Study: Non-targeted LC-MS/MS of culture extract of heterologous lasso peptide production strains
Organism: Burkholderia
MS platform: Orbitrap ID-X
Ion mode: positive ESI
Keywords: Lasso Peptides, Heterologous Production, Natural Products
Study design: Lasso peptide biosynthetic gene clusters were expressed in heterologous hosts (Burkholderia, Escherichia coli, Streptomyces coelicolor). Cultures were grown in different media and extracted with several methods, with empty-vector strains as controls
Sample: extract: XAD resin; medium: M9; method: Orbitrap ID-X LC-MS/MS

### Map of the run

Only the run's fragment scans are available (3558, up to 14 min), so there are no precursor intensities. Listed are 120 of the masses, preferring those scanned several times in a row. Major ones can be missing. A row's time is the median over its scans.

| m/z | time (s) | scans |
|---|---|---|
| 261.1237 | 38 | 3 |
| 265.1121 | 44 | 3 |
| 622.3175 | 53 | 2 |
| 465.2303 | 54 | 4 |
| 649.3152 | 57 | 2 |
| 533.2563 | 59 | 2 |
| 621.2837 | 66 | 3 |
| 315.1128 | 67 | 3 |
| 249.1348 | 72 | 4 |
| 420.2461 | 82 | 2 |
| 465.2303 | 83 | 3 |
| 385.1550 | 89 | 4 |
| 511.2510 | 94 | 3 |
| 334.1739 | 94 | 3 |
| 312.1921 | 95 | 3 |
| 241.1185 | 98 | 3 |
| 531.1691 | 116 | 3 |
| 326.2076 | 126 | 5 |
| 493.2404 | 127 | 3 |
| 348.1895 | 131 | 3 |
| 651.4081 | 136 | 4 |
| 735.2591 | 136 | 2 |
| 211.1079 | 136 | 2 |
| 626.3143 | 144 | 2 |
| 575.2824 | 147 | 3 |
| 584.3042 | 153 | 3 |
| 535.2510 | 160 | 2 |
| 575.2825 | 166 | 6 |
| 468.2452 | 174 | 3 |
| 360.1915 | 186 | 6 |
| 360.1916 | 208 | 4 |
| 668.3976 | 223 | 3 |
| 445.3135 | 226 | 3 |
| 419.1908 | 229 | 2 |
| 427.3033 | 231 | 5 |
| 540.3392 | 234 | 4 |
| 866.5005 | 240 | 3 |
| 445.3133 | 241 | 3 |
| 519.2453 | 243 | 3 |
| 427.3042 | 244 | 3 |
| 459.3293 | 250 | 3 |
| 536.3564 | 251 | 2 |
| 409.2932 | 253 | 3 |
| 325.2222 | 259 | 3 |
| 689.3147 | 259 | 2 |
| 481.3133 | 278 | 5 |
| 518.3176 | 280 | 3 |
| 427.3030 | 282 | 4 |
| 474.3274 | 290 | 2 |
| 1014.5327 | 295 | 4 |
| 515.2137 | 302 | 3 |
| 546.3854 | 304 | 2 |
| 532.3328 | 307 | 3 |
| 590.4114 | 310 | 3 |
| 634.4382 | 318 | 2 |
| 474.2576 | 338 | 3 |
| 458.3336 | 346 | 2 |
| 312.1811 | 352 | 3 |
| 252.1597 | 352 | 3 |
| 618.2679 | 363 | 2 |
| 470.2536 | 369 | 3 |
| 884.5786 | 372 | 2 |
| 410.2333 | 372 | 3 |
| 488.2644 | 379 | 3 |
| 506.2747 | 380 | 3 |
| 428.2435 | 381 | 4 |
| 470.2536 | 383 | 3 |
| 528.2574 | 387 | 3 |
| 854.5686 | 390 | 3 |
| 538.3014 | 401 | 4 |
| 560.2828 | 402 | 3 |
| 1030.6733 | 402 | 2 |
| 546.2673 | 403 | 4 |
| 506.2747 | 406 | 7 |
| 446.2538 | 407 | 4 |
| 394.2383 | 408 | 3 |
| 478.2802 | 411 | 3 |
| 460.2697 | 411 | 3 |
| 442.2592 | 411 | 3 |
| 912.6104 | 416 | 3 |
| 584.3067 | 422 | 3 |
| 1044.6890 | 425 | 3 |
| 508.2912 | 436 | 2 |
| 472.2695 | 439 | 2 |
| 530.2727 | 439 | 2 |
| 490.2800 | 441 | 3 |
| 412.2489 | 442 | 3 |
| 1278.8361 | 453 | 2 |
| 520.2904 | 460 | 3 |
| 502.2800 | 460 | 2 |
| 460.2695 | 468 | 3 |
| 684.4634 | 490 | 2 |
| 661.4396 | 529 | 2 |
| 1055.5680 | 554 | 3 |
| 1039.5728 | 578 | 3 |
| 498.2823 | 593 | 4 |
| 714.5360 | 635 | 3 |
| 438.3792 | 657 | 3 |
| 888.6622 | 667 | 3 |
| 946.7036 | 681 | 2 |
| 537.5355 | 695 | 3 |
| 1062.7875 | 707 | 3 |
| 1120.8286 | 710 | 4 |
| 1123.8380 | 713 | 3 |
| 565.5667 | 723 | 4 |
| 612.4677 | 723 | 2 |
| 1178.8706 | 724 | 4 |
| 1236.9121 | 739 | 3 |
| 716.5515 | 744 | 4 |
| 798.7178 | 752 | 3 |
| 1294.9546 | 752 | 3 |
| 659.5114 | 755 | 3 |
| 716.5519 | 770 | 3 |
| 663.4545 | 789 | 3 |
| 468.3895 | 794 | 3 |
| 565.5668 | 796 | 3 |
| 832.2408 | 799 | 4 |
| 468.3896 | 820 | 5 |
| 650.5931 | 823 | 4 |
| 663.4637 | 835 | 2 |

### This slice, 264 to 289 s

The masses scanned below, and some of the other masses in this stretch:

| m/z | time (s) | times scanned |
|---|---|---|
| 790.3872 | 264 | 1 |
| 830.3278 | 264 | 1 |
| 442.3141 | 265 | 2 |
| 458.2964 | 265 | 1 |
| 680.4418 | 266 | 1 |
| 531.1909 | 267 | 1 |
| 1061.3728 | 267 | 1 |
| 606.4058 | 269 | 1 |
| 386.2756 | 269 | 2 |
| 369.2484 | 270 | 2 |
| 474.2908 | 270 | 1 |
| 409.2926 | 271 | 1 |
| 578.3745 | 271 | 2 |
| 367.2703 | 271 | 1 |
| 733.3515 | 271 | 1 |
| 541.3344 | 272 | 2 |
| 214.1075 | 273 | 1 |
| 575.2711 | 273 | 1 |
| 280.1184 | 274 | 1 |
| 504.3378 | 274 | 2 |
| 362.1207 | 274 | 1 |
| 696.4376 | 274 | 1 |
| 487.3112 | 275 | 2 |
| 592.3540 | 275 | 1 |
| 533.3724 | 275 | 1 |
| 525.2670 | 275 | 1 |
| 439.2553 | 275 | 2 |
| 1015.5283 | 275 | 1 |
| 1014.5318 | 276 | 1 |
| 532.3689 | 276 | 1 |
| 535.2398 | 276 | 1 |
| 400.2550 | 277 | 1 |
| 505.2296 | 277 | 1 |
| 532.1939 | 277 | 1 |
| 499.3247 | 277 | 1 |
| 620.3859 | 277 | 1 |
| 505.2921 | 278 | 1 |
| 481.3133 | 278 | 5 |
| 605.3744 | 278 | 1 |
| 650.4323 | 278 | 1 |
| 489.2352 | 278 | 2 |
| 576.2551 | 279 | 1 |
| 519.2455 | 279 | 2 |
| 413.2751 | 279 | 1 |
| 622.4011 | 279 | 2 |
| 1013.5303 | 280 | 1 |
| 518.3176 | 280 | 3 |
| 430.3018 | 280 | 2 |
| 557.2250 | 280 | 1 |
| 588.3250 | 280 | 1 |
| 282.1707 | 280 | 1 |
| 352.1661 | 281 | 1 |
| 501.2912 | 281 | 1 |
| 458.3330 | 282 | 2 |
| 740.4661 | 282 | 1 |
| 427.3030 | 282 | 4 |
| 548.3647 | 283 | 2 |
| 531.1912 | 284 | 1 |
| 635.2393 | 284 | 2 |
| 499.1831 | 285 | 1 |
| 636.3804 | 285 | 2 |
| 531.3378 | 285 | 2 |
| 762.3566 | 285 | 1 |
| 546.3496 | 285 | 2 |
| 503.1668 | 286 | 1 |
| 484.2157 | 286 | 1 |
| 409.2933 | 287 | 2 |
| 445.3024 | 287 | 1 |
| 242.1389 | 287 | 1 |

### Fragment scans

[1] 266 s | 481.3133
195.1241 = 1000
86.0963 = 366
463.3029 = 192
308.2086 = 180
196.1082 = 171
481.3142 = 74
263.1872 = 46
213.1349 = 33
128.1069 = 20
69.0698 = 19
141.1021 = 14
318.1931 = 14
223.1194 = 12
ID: Mass differences fit H2O to 463.3029. C23H41N6O5+; most likely C23H40N6O5 as [M+H]+. No structure assigned. This ion alone may not settle the call.

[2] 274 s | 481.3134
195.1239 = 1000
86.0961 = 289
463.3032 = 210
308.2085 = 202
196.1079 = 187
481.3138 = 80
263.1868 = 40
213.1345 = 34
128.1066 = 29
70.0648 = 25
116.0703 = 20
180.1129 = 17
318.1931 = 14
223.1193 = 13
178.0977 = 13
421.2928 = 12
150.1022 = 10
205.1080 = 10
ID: C23H41N6O5+; most likely C23H40N6O5 as [M+H]+. No structure assigned. This ion alone may not settle the call.

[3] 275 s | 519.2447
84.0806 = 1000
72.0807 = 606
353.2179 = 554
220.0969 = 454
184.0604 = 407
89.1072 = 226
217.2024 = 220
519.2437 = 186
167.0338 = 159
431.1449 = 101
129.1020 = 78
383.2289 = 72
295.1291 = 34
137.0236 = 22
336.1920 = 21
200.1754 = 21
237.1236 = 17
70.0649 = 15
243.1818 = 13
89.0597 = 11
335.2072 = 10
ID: Small ions: 129.1020 C6H13N2O+, 89.1072 C4H13N2+, 84.0806 C5H10N+, 72.0807 C4H10N+. Possible markers: 84.0806 (lysine or pipecolate immonium). No confident formula. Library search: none.

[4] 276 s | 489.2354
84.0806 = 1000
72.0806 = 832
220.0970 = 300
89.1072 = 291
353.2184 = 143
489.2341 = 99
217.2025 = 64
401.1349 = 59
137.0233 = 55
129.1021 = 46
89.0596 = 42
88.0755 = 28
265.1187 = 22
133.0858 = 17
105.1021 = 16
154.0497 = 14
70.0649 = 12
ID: Fragments: 353.2184 C17H29N4O4+, 220.0970 C12H14NO3+, 217.2025 C10H25N4O+, 89.1072 C4H13N2+, 84.0806 C5H10N+, 72.0806 C4H10N+. [M+H]+ of C24H32N4O7, probably Cepaciachelin, NCCCCNC(=O)C(CCCCNC(=O)c1cccc(O)c1O)NC(=O)c1cccc(O)c1O. Class: Benzene and substituted derivatives.
Chance of each structure for C24H32N4O7 [M+H]+: Cepaciachelin, NCCCCNC(=O)C(CCCCNC(=O)c1cccc(O)c1O)NC(=O)c1cccc(O)c1O: 73%; something else: 27%

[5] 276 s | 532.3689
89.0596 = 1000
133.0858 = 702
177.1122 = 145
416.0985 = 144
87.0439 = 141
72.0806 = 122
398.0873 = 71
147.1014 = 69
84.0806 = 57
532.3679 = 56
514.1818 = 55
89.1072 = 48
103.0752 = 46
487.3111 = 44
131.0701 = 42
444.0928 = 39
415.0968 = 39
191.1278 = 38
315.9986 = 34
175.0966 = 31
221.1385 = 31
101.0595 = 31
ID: Fragments: 487.3111 C22H47O11+, 177.1122 C8H17O4+, 147.1014 C7H15O3+, 103.0752 C5H11O2+, 89.0596 C4H9O2+, 87.0439 C4H7O2+. C24H54NO11+; most likely C24H50O11 as [M+NH4]+. No structure assigned. Class: Organooxygen compounds.
Chance of each structure for C24H50O11 [M+NH4]+: CC(CO)OCC(C)OCC(C)OCC(C)OCCOCCOCCOCCOCCOCCO (in silico): 8%; CCCCOCCOCCOCCOCCOCCOCCOCCOCCOCCOCCO: 8%; CCC(C)OCCOCCOCCOCCOCCOCCOCCOCCOCCOCCO: 4%; something else: 80%

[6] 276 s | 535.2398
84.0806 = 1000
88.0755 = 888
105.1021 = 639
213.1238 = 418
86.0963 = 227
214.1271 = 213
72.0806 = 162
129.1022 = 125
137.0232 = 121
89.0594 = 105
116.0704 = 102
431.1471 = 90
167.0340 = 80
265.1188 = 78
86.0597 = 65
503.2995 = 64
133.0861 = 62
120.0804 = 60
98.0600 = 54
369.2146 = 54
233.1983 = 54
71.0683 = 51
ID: Small ions: 105.1021 C4H13N2O+, 88.0755 C4H10NO+, 86.0963 C5H12N+, 84.0806 C5H10N+, 72.0806 C4H10N+. Possible markers: 86.0963 (leucine or isoleucine immonium), 84.0806 (lysine or pipecolate immonium). No confident formula. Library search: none.

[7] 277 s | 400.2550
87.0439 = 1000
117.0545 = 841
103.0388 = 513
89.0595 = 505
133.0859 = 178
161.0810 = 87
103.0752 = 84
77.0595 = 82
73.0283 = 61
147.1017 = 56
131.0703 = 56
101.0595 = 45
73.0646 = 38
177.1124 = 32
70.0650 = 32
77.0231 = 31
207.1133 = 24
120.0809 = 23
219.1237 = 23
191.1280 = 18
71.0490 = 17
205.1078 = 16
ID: Peaks explained: 117.0545 C5H9O3+, 87.0439 C4H7O2+. C17H38NO9+; most likely C17H34O9 as [M+NH4]+. No structure assigned.

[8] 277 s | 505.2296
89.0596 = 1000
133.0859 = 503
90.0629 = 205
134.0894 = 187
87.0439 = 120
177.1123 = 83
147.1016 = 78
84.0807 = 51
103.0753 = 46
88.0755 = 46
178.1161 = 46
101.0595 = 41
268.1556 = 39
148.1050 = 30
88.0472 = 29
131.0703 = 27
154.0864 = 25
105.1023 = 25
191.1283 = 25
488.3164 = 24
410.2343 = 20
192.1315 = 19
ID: Small ions: 147.1016 C7H15O3+, 89.0596 C4H9O2+, 87.0439 C4H7O2+, 84.0807 C5H10N+. Possible markers: 89.0596 (polyethylene glycol unit). No confident formula. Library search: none.

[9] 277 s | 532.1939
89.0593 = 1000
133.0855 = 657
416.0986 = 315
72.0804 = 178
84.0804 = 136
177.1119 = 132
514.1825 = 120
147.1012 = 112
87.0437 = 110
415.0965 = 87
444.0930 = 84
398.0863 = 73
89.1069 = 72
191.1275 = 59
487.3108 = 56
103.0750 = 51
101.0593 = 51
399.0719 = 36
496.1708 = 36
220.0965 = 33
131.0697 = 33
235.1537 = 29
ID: Mass differences fit H2O to 514.1825. Small ions: 147.1012 C7H15O3+, 89.0593 C4H9O2+, 87.0437 C4H7O2+, 84.0804 C5H10N+, 72.0804 C4H10N+. Possible markers: 89.0593 (polyethylene glycol unit). Tentative formulas, best first: C25H30N3O10+ 0.19. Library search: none.

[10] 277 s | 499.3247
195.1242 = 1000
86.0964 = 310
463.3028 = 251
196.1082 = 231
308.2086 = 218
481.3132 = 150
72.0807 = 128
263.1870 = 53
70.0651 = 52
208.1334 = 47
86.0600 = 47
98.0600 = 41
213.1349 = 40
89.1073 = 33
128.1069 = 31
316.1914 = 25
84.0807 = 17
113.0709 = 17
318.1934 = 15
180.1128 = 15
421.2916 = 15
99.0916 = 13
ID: Mass differences fit H2O to 481.3132, 2 H2O to 463.3028. Small ions: 86.0964 C5H12N+, 72.0807 C4H10N+, 70.0651 C4H8N+. Possible markers: 86.0964 (leucine or isoleucine immonium). No confident formula. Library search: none.

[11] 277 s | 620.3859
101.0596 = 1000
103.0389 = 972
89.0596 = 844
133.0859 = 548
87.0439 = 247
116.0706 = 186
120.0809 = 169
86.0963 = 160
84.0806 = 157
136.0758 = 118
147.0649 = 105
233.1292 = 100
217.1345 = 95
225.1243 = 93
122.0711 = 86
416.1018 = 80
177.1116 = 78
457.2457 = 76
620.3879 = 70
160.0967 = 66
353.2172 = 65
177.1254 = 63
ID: Peaks explained: 103.0389 C4H7O3+, 101.0596 C5H9O2+, 89.0596 C4H9O2+, 87.0439 C4H7O2+. Ion formula probably C27H58NO14+.

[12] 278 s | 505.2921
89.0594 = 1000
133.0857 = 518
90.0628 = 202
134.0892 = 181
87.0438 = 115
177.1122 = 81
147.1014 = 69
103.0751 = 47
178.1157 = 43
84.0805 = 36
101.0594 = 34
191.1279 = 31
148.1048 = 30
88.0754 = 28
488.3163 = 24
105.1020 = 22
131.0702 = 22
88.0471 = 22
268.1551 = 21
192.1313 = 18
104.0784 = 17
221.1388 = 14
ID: Small ions: 147.1014 C7H15O3+, 89.0594 C4H9O2+, 87.0438 C4H7O2+. Possible markers: 89.0594 (polyethylene glycol unit). No confident formula. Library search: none.

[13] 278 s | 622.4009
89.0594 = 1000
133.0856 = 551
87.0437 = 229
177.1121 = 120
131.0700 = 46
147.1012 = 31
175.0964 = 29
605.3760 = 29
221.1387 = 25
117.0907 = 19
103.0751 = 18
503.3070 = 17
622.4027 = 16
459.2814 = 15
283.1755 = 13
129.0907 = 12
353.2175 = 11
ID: Peaks explained: 177.1121 C8H17O4+, 131.0700 C6H11O3+, 89.0594 C4H9O2+, 87.0437 C4H7O2+. C27H60NO14+; most likely C27H56O14 as [M+NH4]+. No structure assigned. Class: Organooxygen compounds.

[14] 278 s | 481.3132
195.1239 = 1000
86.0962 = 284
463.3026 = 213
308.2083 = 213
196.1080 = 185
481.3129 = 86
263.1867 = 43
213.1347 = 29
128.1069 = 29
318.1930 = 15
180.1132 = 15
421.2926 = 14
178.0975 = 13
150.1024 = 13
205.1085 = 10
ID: Mass differences fit H2O to 463.3026. C23H41N6O5+; most likely C23H40N6O5 as [M+H]+. No structure assigned. This ion alone may not settle the call.

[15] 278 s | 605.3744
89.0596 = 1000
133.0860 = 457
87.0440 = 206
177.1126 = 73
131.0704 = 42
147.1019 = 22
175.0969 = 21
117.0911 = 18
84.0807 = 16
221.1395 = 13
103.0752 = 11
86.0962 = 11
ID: Appears at about the same time as scan 13, and together they fit one molecule, C27H56O14, as [M+NH4]+ there and [M+H]+ here. The ion is then C27H57O14+.

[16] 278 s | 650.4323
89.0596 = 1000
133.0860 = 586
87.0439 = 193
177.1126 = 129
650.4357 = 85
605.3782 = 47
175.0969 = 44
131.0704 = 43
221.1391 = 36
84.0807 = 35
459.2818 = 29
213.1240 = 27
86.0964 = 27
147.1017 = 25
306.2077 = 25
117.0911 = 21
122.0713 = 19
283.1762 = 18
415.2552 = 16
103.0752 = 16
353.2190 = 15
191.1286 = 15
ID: Peaks explained: 89.0596 C4H9O2+, 87.0439 C4H7O2+. C29H64NO14+; most likely C29H60O14 as [M+NH4]+. No structure assigned. Class: Organooxygen compounds.

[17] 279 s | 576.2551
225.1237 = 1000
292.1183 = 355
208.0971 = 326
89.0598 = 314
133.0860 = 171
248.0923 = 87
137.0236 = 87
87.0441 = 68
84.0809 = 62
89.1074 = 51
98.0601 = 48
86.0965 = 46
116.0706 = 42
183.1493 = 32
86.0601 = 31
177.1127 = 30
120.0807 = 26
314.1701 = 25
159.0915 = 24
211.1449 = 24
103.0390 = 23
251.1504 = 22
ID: Small ions: 89.1074 C4H13N2+, 89.0598 C4H9O2+, 87.0441 C4H7O2+, 84.0809 C5H10N+. Possible markers: 89.0598 (polyethylene glycol unit). Tentative formulas, best first: C28H38N3O10+ 0.13. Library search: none.

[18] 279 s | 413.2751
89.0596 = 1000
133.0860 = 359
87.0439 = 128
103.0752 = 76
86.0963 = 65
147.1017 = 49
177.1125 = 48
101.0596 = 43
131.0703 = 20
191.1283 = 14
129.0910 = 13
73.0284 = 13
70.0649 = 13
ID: C19H41O9+; most likely C19H40O9 as [M+H]+. No structure assigned. Class: Organooxygen compounds.

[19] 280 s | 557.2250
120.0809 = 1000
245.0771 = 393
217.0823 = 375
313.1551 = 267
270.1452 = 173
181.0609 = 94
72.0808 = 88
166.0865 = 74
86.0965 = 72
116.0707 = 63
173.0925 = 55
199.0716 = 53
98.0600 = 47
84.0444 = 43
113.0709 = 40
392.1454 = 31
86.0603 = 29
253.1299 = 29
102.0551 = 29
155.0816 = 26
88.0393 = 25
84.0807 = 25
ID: C27H33N4O9+; most likely C27H32N4O9 as [M+H]+. No structure assigned. Class: Polypeptides.
Chance of each structure for C27H32N4O9 [M+H]+: NC(CC(=O)O)C(=O)NC(CCC(=O)O)C(=O)NC(Cc1ccccc1)C(=O)NC(Cc1ccccc1)C(=O)O (in silico): 15%; something else: 85%

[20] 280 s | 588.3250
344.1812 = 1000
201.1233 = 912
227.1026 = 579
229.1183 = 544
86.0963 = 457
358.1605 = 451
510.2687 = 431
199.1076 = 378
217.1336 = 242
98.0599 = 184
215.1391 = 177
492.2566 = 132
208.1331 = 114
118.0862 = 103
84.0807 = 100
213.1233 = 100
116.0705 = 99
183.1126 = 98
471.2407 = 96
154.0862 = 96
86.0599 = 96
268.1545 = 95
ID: Assigned product ions: 344.1812 C15H26N3O6+, 201.1233 C9H17N2O3+. Ion formula probably C26H46N5O10+.
Chance of each structure for C26H45N5O10 [M+H]+: CCC(C)C(NC(=O)C(N)CCC(=O)O)C(=O)NC(CC(C)C)C(=O)NC(CC(=O)O)C(=O)NC(C(=O)O)C(C)C: 20%; something else: 80%

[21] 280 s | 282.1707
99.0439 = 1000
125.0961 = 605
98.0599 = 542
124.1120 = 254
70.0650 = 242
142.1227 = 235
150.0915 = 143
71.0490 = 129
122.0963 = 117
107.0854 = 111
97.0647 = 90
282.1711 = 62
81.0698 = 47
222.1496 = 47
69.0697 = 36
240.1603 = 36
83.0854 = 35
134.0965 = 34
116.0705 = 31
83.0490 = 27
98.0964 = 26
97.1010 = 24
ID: Fragments: 125.0961 C8H13O+, 99.0439 C5H7O2+. Ion formula C15H24NO4+; adduct and structure open.

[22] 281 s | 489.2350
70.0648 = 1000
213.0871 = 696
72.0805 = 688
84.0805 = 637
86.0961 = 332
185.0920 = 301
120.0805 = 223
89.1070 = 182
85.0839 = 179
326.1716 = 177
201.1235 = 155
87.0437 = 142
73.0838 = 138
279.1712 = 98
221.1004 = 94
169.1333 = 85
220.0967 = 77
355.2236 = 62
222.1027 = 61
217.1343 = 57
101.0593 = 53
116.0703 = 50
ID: Tentatively Cepaciachelin, NCCCCNC(=O)C(CCCCNC(=O)c1cccc(O)c1O)NC(=O)c1cccc(O)c1O (C24H32N4O7, [M+H]+). Class: Benzene and substituted derivatives. This scan alone may not settle the call.
Chance of each structure for C24H32N4O7 [M+H]+: Cepaciachelin, NCCCCNC(=O)C(CCCCNC(=O)c1cccc(O)c1O)NC(=O)c1cccc(O)c1O: 66%; something else: 34%

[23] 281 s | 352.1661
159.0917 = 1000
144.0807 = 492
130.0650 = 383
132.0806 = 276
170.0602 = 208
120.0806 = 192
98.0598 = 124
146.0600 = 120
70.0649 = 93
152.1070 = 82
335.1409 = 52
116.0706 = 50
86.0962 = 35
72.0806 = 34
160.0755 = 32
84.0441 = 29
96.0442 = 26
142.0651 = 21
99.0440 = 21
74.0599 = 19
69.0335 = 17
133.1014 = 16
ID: Characteristic ions: 159.0917 tryptophan immonium. [M+H]+ of Trp-Phe (C20H21N3O3); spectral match. NC(Cc1c[nH]c2ccccc12)C(=O)NC(Cc1ccccc1)C(=O)O. Belongs to Organic acids and derivatives > Carboxylic acids and derivatives.

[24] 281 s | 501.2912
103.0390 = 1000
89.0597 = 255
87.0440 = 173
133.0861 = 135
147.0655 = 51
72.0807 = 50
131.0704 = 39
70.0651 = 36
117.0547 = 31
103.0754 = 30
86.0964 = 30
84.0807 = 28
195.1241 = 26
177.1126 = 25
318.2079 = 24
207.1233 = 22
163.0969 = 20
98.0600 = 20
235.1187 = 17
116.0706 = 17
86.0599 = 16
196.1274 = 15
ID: Fragment formulas: 103.0390 C4H7O3+, 89.0597 C4H9O2+. Ion formula C22H45O12+; adduct and structure open. Class: Carboxylic acids and derivatives.

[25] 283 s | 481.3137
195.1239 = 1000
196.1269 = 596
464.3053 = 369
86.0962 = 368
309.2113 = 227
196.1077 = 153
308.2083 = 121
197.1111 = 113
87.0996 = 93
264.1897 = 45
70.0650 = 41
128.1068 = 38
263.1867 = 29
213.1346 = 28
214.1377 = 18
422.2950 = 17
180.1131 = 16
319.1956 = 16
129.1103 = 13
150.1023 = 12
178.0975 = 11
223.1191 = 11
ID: C23H41N6O5+; most likely C23H40N6O5 as [M+H]+. No structure assigned. This ion alone may not settle the call.

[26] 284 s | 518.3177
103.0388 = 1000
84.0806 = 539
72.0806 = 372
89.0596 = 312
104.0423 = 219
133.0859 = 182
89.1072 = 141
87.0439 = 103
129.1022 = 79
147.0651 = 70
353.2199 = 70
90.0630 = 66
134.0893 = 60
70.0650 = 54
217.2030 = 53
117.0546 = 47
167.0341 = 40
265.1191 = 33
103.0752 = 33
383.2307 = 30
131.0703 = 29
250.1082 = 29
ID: Ion formula C22H48NO12+; adduct and structure open. This scan alone may not settle the call.

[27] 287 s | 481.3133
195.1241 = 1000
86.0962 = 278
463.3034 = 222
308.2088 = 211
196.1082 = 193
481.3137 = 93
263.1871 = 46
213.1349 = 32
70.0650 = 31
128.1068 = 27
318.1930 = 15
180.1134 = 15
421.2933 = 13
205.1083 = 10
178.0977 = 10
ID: C23H41N6O5+; most likely C23H40N6O5 as [M+H]+. No structure assigned. This ion alone may not settle the call.

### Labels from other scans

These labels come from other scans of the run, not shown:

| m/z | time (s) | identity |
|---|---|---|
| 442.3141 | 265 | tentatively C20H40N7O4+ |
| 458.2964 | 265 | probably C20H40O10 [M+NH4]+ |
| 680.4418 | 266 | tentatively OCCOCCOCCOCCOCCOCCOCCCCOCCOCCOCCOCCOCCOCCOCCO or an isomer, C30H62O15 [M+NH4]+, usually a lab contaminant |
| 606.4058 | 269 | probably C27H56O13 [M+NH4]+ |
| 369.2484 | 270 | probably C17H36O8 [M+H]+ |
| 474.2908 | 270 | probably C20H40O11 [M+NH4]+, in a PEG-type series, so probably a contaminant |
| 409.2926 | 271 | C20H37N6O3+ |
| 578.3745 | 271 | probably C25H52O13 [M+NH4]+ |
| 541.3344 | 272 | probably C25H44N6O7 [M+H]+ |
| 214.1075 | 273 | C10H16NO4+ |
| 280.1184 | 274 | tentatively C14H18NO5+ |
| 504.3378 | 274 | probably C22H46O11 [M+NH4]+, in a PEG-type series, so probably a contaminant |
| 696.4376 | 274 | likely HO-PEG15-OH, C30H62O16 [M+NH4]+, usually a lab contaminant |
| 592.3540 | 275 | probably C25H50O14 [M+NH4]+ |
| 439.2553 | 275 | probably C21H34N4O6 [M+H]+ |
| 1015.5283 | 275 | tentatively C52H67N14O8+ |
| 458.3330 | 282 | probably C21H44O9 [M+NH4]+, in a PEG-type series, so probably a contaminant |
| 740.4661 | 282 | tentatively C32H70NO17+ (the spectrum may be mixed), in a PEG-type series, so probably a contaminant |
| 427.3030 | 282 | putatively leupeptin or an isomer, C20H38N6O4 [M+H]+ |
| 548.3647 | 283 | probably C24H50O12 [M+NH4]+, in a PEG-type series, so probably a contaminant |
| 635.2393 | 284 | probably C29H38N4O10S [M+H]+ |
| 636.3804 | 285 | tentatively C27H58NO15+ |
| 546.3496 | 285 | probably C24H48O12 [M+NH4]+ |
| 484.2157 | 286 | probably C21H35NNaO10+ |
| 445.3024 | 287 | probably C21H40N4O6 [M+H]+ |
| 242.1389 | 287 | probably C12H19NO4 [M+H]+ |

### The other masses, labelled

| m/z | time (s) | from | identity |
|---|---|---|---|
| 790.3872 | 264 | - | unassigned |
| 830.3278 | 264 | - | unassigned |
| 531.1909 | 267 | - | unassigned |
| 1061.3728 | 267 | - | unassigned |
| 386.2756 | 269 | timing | probably [M+NH4]+ of the molecule that gives 369.2484 (C17H36O8) |
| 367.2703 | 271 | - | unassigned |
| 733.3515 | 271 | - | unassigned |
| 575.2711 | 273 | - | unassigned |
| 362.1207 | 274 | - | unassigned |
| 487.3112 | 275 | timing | probably [M+H]+ of the molecule that gives 504.3378 (C22H46O11), in a PEG-type series, so probably a contaminant |
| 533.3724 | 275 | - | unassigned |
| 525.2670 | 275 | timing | probably [M+K]+ of the molecule that gives 504.3378 (C22H46O11), in a PEG-type series, so probably a contaminant |
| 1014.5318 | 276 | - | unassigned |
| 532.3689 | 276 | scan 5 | probably C24H50O11 [M+NH4]+ |
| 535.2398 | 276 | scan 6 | unassigned |
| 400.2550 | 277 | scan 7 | probably C17H34O9 [M+NH4]+ |
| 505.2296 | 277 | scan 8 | unassigned |
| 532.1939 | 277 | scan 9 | unassigned |
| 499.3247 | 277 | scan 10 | unassigned |
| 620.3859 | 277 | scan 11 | tentatively C27H58NO14+ |
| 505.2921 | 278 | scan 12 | unassigned |
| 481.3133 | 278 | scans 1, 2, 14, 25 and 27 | probably C23H40N6O5 [M+H]+ |
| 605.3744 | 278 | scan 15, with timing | probably [M+H]+ of the molecule that gives 622.4011 (C27H56O14) |
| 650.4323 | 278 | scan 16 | probably C29H60O14 [M+NH4]+ |
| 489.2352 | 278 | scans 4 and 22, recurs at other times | likely Cepaciachelin, C24H32N4O7 [M+H]+ (perhaps background, or a peak's tail) |
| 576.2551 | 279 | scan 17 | unassigned |
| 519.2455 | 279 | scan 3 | unassigned |
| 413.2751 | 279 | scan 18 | probably C19H40O9 [M+H]+ |
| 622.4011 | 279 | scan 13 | probably C27H56O14 [M+NH4]+ |
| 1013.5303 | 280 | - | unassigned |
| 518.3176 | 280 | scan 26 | probably C22H48NO12+, in a PEG-type series, so probably a contaminant |
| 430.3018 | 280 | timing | probably [M+NH4]+ of the molecule that gives 413.2751 (C19H40O9) |
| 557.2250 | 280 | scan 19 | probably C27H32N4O9 [M+H]+ |
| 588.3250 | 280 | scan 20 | tentatively C26H46N5O10+ |
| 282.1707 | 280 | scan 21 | C15H24NO4+ |
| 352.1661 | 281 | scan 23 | putatively Trp-Phe, C20H21N3O3 [M+H]+ |
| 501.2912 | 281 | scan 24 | C22H45O12+ |
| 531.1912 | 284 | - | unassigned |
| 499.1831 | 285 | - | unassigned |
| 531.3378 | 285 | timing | probably [M+H]+ of the molecule that gives 548.3647 (C24H50O12), in a PEG-type series, so probably a contaminant |
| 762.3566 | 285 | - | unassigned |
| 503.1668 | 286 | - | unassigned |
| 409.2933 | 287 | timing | probably [M+H-H2O]+ of the molecule that gives 427.3030 (putatively leupeptin or an isomer) |

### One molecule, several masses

- At 270 s, 2 masses probably come from one molecule, C17H36O8: 369.2484 [M+H]+ and 386.2756 [M+NH4]+.
- At 274 s, 3 masses probably come from one molecule, C22H46O11, in a PEG-type series, so probably a contaminant: 504.3378 [M+NH4]+, 487.3112 [M+H]+ and 525.2670 [M+K]+.
- At 279 s, 2 masses probably come from one molecule, C19H40O9: 413.2751 [M+H]+ and 430.3018 [M+NH4]+.
- At 279 s, 2 masses probably come from one molecule, C27H56O14: 622.4011 [M+NH4]+ and 605.3744 [M+H]+.
- At 282 s, 2 masses probably come from one molecule, putatively leupeptin or an isomer (C20H38N6O4): 427.3030 [M+H]+ and 409.2933 [M+H-H2O]+.
- At 283 s, 2 masses probably come from one molecule, C24H50O12, in a PEG-type series, so probably a contaminant: 548.3647 [M+NH4]+ and 531.3378 [M+H]+.